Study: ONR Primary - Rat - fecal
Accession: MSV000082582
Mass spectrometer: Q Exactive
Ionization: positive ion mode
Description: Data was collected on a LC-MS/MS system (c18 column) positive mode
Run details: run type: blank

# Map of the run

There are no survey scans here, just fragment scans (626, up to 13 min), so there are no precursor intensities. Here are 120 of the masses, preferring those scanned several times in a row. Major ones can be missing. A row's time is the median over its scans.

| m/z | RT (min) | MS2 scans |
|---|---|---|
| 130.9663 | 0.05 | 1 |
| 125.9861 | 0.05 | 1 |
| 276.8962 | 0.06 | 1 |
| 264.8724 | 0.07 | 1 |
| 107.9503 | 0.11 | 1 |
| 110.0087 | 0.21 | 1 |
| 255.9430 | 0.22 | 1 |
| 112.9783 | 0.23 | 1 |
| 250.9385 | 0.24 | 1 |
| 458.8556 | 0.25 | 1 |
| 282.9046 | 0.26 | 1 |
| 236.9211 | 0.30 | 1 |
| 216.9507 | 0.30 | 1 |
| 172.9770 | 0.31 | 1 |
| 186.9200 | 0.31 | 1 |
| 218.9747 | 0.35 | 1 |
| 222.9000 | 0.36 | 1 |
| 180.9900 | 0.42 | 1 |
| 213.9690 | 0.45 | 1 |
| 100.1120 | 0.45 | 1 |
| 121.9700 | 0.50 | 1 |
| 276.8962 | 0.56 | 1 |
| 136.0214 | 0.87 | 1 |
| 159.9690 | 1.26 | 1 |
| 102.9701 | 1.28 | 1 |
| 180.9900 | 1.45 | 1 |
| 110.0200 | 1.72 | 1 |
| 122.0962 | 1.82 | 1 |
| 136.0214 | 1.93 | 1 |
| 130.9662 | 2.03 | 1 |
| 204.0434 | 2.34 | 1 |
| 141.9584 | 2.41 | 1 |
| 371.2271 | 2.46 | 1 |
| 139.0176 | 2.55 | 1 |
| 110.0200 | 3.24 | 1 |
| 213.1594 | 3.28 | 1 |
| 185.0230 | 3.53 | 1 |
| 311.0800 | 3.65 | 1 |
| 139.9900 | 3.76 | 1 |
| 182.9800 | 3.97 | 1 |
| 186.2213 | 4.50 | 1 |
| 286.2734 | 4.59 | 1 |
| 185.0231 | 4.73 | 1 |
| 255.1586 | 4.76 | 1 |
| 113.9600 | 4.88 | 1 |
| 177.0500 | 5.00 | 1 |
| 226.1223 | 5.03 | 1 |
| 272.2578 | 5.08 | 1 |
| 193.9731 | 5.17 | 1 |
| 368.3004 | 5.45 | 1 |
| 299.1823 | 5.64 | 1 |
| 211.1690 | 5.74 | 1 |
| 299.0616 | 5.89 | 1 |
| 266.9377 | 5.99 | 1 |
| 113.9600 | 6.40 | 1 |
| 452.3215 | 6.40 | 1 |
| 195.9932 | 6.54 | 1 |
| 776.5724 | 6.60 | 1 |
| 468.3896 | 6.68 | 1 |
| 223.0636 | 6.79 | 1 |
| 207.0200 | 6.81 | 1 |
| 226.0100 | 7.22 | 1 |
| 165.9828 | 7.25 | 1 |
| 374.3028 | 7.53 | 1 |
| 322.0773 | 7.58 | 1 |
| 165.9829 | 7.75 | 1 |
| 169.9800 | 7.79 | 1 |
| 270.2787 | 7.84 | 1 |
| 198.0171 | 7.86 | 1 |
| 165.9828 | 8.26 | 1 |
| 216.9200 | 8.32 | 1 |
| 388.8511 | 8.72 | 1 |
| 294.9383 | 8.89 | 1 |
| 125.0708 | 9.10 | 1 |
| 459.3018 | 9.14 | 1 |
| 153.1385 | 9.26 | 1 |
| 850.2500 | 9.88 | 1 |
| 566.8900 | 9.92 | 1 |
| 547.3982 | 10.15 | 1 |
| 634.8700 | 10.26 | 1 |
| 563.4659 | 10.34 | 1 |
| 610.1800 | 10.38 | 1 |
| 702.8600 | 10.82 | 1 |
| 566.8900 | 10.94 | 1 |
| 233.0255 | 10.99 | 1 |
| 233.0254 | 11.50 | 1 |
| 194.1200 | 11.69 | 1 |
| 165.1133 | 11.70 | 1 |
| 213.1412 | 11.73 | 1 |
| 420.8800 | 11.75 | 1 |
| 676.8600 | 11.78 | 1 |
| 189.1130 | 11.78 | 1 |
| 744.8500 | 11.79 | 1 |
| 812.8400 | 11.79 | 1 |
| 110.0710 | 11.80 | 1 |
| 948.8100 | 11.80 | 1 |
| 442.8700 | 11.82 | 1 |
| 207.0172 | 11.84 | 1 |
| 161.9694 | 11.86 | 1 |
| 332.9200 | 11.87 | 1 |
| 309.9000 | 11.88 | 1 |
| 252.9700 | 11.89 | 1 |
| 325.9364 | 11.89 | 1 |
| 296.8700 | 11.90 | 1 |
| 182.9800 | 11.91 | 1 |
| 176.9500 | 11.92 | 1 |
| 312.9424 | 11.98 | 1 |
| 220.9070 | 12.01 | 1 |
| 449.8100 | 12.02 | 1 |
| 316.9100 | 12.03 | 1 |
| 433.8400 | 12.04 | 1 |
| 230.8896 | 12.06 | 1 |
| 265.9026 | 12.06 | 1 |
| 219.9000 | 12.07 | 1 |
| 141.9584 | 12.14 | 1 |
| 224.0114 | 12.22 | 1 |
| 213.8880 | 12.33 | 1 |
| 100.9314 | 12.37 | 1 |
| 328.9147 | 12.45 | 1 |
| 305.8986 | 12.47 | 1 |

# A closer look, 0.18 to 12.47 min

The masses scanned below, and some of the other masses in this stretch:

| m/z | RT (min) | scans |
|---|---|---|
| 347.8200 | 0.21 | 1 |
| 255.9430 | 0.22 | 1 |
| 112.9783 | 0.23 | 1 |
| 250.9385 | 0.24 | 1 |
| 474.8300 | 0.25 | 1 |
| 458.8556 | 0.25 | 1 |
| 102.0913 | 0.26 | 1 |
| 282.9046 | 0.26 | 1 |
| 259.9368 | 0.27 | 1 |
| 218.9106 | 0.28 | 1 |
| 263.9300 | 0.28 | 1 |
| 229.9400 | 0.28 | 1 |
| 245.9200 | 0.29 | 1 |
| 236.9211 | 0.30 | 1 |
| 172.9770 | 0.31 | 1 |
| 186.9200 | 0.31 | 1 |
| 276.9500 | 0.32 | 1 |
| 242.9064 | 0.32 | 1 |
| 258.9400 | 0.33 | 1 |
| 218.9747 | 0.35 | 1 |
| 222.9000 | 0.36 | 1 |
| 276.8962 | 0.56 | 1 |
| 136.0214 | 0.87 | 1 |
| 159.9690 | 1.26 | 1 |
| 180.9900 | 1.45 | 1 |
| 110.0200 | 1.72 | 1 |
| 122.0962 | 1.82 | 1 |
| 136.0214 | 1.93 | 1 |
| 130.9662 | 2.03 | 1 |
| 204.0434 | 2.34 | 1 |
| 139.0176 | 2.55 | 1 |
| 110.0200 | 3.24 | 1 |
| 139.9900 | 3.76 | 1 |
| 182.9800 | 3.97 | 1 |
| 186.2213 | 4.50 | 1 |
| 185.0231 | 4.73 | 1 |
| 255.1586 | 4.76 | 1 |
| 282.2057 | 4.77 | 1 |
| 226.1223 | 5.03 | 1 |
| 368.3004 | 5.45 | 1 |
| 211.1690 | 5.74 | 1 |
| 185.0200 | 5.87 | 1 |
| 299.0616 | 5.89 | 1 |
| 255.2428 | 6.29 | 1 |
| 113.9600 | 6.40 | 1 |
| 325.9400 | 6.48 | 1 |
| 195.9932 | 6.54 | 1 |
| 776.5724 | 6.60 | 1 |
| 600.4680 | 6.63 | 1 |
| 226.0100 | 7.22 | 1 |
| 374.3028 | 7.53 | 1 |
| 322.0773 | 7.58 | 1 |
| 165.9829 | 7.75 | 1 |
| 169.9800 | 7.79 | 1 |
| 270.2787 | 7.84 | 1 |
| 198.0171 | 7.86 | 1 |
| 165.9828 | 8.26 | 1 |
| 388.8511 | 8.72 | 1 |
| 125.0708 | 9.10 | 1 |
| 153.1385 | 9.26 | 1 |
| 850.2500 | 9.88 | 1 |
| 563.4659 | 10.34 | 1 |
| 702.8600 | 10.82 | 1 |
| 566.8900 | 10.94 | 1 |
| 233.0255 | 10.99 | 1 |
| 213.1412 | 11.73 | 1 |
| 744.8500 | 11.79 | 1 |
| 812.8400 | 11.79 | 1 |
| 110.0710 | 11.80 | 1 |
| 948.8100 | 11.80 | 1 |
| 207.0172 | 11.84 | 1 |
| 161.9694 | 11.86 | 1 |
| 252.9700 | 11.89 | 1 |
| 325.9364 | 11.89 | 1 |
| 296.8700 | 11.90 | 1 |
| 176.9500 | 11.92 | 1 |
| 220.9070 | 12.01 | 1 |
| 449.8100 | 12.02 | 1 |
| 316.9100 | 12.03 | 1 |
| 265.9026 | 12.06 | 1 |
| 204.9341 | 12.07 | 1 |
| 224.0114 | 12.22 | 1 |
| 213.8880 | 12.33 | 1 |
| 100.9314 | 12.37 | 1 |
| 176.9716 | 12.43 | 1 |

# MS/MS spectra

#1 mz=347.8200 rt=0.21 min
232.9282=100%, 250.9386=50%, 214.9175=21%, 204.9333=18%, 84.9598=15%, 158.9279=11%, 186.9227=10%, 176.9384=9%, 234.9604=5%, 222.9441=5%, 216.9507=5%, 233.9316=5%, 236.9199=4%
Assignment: Likely inorganic or metal-containing ion. Confidence 0.80.

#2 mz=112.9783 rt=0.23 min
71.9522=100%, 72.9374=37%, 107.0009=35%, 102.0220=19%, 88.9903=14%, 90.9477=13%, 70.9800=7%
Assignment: Reads as calcium adduct ion (CaC2H3NO2+). Confidence 0.59.

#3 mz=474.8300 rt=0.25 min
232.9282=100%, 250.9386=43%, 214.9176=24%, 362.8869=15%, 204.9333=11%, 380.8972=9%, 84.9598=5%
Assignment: Likely inorganic or metal-containing ion. Confidence 0.80.

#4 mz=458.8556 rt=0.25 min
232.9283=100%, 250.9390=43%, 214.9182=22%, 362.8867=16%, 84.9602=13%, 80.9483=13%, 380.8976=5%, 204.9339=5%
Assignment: Likely inorganic or metal-containing ion. Confidence 0.80.

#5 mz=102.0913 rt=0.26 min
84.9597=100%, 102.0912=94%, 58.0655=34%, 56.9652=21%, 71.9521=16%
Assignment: Ion formula probably C5H12NO+. Some main peaks are unassigned, so the spectrum may be mixed.

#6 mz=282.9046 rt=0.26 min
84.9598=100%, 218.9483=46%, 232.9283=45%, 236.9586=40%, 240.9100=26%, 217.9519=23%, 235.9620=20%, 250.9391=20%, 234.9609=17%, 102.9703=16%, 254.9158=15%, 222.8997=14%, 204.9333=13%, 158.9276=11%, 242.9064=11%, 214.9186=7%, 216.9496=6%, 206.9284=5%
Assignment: Likely inorganic or metal-containing ion. Confidence 0.80.

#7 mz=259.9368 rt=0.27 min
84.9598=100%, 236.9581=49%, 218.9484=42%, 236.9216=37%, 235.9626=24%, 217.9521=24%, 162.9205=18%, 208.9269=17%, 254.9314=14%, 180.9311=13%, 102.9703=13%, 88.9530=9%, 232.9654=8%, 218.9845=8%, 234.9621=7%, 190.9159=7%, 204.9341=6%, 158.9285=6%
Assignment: Likely inorganic or metal-containing ion. Confidence 0.80.

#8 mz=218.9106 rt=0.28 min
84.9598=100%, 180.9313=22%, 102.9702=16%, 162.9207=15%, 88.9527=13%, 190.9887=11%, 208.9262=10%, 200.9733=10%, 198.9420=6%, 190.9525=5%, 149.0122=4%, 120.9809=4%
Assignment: Likely inorganic or metal-containing ion. Confidence 0.80.

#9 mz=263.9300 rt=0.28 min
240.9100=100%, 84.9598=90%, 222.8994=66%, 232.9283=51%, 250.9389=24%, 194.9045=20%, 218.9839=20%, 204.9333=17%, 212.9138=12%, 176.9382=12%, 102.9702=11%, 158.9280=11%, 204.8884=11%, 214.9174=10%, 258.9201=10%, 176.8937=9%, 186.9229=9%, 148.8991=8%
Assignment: Likely inorganic or metal-containing ion. Confidence 0.80.

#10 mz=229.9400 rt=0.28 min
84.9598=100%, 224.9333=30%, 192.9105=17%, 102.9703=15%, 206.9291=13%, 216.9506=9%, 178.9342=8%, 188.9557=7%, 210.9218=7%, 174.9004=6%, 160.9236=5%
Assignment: Likely inorganic or metal-containing ion. Confidence 0.80.

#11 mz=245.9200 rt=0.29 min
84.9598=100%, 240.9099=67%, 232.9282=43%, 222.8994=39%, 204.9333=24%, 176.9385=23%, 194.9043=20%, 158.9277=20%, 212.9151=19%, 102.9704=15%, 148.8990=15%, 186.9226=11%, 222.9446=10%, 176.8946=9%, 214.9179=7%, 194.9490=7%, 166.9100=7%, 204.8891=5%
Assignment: Likely inorganic or metal-containing ion. Confidence 0.80.

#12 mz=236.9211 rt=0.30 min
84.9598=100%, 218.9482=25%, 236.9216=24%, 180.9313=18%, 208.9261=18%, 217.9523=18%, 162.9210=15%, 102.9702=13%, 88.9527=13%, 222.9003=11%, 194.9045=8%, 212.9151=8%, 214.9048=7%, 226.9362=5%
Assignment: Likely inorganic or metal-containing ion. Confidence 0.80.

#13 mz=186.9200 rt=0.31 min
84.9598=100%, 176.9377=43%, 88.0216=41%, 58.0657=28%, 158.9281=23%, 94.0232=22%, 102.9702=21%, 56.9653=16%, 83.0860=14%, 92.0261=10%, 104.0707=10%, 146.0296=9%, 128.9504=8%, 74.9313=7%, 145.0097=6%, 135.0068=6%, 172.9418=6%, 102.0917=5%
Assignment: No formula scored well. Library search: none.

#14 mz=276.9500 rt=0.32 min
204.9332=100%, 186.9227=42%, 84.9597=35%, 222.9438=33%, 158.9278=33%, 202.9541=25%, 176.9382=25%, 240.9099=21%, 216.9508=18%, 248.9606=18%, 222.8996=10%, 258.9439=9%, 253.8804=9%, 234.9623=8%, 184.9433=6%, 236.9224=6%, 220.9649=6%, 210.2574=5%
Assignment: Likely inorganic or metal-containing ion. Confidence 0.80.

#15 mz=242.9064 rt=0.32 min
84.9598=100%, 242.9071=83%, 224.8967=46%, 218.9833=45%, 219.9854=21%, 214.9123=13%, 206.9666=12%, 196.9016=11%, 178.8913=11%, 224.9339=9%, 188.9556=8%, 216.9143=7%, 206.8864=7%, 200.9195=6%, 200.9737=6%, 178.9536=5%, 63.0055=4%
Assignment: Likely inorganic or metal-containing ion. Confidence 0.80.

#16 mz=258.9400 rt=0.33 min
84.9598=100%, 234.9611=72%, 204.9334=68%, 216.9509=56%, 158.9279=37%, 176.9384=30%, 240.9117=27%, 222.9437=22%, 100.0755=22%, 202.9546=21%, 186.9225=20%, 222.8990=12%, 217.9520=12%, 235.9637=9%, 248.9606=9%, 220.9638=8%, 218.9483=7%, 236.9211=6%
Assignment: Likely inorganic or metal-containing ion. Confidence 0.80.

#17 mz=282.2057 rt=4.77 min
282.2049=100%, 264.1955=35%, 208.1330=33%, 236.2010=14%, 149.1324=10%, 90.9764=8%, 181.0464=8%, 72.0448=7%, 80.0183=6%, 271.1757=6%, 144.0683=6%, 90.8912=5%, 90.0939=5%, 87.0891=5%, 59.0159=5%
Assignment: Mass differences fit H2O to 264.1955, CH2O2 to 236.2010. Candidate ion formulas, none certain: C16H28NO3+ 0.95. The first would be C16H27NO3 as [M+H]+. If C16H28NO3+: fragments: 264.1955 C16H26NO2+, 236.2010 C15H26NO+, 208.1330 C12H18NO2+, 149.1324 C11H17+, 72.0448 C3H6NO+. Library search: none.

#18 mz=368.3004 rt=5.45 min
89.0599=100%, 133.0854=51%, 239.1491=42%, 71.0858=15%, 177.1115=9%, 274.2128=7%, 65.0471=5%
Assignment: [M+NH4]+ of C18H38O6, probably 3,6,9,12,15-Pentaoxatricosan-1-ol, CCCCCCCCOCCOCCOCCOCCOCCO. Confidence 0.71. Likely class: Organooxygen compounds.
Chance of each structure for C18H38O6 [M+NH4]+: 3,6,9,12,15-Pentaoxatricosan-1-ol, CCCCCCCCOCCOCCOCCOCCOCCO, p=71%; something else, p=29%
Annotated peaks: 71.0858 = C5H11+ (piece *CCCCC); 89.0599 = C4H9O2+ (piece *CCOCCO); 133.0854 = C6H13O3+ (piece *CCOCCOCCO); 177.1115 = C8H17O4+ (piece *CCOCCOCCOCCO); 239.1491 = C10H23O6+ (piece *OCCOCCOCCOCCOCCO)

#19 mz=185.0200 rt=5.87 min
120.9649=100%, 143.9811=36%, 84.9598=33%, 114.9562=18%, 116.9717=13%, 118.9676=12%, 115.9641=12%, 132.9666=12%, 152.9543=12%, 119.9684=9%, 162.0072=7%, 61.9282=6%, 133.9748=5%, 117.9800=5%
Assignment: Likely inorganic or metal-containing ion. Confidence 0.80.

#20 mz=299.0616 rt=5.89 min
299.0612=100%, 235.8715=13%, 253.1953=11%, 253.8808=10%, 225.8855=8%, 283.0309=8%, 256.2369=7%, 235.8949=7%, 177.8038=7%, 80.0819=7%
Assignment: Ion formula probably C12H16N2O3PS+. This scan alone may not settle the call.

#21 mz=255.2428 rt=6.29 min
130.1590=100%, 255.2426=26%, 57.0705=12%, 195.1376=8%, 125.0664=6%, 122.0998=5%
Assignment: C15H31N2O+; most likely C15H30N2O as [M+H]+. No structure assigned. Confidence 0.88.
Chance of each structure for C15H30N2O [M+H]+: 1-cyclohexyl-3-octylurea, CCCCCCCCNC(=O)NC1CCCCC1, p=35%; 1-cyclohexyl-3-(2-ethylhexyl)urea, CCCCC(CC)CNC(=O)NC1CCCCC1, p=10%; 3-cyclohexyl-1,1-bis(2-methylpropyl)urea, CC(C)CN(CC(C)C)C(=O)NC1CCCCC1, p=8%; 1,1-di(butan-2-yl)-3-cyclohexylurea, CCC(C)N(C(=O)NC1CCCCC1)C(C)CC, p=5%; something else, p=42%
Annotated peaks: 57.0705 = C4H9+; 130.1590 = C8H20N+; 255.2426 = C15H31N2O+ precursor

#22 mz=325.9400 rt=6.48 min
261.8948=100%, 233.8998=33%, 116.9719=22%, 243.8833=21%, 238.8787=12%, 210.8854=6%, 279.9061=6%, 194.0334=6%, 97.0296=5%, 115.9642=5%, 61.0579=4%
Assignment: Likely inorganic or metal-containing ion. Confidence 0.80.

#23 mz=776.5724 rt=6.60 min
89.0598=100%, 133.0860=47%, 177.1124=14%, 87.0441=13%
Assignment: Ion formula probably C38H82NO14+. Confidence 0.50. Likely class: Organooxygen compounds.
Chance of each structure for C38H78O14 [M+NH4]+: CCCCCCCCCCCCOCCOCCOCCOCCOCCOCCOCCOCCOCCOCCOCCOCCOCCO, p=42%; something else, p=58%
Annotated peaks: 87.0441 = C4H7O2+; 89.0598 = C4H9O2+; 133.0860 = C6H13O3+; 177.1124 = C8H17O4+

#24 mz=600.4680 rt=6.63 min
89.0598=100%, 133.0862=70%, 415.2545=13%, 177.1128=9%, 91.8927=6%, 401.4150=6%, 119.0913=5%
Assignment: [M+NH4]+ of C30H62O10; probably Polidocanol, CCCCCCCCCCCCOCCOCCOCCOCCOCCOCCOCCOCCOCCO or a near isomer. Confidence 0.86. Likely class: Organooxygen compounds.
Annotated peaks: 89.0598 = C4H9O2+; 133.0862 = C6H13O3+; 177.1128 = C8H17O4+; 401.4150 = C29H53+; 415.2545 = C18H39O10+

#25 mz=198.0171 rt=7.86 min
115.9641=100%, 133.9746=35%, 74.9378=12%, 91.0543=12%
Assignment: Likely inorganic or metal-containing ion. Confidence 0.80.

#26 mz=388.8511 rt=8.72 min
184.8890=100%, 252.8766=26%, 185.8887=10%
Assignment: Likely inorganic or metal-containing ion. Confidence 0.80.

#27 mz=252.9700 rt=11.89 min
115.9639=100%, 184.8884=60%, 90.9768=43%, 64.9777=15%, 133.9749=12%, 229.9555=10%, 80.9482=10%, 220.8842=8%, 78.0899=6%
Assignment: Likely inorganic or metal-containing ion. Confidence 0.65.

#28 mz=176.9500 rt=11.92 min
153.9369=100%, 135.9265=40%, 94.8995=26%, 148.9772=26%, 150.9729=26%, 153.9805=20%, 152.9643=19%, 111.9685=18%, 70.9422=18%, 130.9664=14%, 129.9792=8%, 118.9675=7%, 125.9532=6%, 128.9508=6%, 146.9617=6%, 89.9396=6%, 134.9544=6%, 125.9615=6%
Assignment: Likely inorganic or metal-containing ion. Confidence 0.80.

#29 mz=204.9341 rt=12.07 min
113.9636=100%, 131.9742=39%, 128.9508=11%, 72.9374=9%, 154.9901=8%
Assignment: Likely inorganic or metal-containing ion. Confidence 0.80.

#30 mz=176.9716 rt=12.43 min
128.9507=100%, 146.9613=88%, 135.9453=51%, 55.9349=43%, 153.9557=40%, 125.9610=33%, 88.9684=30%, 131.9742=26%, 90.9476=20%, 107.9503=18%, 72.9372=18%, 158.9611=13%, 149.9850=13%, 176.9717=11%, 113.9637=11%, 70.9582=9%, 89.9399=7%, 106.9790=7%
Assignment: Likely inorganic or metal-containing ion. Confidence 0.80.

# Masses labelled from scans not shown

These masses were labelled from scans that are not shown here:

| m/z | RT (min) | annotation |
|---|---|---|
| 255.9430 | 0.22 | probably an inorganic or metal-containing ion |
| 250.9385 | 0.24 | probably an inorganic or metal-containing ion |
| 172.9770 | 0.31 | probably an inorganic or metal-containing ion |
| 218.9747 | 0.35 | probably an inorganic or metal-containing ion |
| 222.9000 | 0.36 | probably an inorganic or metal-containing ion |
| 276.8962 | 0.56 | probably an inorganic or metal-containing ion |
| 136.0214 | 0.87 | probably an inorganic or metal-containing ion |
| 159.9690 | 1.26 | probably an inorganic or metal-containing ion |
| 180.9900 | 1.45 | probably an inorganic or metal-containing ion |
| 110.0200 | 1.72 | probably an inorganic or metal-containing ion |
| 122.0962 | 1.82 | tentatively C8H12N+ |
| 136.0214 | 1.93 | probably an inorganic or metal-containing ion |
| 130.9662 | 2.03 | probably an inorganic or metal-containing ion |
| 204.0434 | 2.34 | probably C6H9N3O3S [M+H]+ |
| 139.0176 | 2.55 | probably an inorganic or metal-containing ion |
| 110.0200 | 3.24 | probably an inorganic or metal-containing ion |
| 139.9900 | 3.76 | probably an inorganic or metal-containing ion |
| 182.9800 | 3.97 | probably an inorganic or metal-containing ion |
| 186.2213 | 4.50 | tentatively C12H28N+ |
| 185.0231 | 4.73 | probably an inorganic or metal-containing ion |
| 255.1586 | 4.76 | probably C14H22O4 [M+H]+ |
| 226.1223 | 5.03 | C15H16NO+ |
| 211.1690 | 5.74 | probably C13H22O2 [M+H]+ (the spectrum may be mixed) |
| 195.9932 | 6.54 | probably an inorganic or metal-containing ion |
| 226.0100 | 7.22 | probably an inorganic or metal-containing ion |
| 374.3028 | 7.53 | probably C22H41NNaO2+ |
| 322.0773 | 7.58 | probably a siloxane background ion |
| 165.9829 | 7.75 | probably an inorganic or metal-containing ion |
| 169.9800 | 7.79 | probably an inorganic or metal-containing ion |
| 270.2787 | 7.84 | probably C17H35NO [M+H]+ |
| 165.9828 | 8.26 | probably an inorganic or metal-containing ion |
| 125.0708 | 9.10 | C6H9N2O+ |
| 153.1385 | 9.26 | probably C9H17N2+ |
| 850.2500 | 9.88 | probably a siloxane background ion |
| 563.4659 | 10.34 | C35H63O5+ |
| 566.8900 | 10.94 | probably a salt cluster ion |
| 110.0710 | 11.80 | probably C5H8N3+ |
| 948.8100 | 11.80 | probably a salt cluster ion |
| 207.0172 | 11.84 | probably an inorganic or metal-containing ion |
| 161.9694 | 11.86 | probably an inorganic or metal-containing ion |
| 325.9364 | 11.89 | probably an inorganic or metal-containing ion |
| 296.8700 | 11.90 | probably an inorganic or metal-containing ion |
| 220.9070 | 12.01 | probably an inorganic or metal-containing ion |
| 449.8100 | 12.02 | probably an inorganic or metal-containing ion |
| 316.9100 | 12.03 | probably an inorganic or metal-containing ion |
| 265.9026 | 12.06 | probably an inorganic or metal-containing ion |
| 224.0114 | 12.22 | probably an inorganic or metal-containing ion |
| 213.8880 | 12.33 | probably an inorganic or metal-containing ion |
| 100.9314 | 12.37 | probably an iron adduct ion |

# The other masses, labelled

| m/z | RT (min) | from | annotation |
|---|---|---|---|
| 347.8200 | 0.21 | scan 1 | probably an inorganic or metal-containing ion |
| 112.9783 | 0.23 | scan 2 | probably a calcium adduct ion |
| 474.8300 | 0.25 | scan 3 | probably an inorganic or metal-containing ion |
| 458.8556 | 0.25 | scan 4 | probably an inorganic or metal-containing ion |
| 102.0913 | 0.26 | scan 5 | tentatively C5H12NO+ (the spectrum may be mixed) |
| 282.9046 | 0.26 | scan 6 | probably an inorganic or metal-containing ion |
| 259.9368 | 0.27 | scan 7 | probably an inorganic or metal-containing ion |
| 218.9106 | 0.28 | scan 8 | probably an inorganic or metal-containing ion |
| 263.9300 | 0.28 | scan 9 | probably an inorganic or metal-containing ion |
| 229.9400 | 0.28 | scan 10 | probably an inorganic or metal-containing ion |
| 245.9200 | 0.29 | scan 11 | probably an inorganic or metal-containing ion |
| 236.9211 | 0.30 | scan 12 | probably an inorganic or metal-containing ion |
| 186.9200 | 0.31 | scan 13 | unknown |
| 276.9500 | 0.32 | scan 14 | probably an inorganic or metal-containing ion |
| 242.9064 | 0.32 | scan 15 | probably an inorganic or metal-containing ion |
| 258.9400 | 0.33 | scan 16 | probably an inorganic or metal-containing ion |
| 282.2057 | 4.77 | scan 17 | unknown |
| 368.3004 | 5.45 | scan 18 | likely 3,6,9,12,15-Pentaoxatricosan-1-ol, C18H38O6 [M+NH4]+, usually a lab contaminant |
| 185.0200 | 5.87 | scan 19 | probably an inorganic or metal-containing ion |
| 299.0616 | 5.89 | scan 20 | tentatively C12H16N2O3PS+ |
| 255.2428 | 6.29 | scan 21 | probably C15H30N2O [M+H]+ |
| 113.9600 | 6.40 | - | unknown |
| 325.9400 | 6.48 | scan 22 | probably an inorganic or metal-containing ion |
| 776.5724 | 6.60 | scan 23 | tentatively C38H82NO14+ |
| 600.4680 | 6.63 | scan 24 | likely Polidocanol or an isomer, C30H62O10 [M+NH4]+, usually a lab contaminant |
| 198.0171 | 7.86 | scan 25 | probably an inorganic or metal-containing ion |
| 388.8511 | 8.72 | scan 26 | probably an inorganic or metal-containing ion |
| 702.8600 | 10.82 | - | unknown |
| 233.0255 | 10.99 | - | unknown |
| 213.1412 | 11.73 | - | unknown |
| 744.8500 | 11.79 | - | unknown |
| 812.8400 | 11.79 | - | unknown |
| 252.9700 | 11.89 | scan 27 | probably an inorganic or metal-containing ion |
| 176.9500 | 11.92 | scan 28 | probably an inorganic or metal-containing ion |
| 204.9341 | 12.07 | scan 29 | probably an inorganic or metal-containing ion |
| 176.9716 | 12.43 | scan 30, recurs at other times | probably an inorganic or metal-containing ion (perhaps background, or a peak's tail) |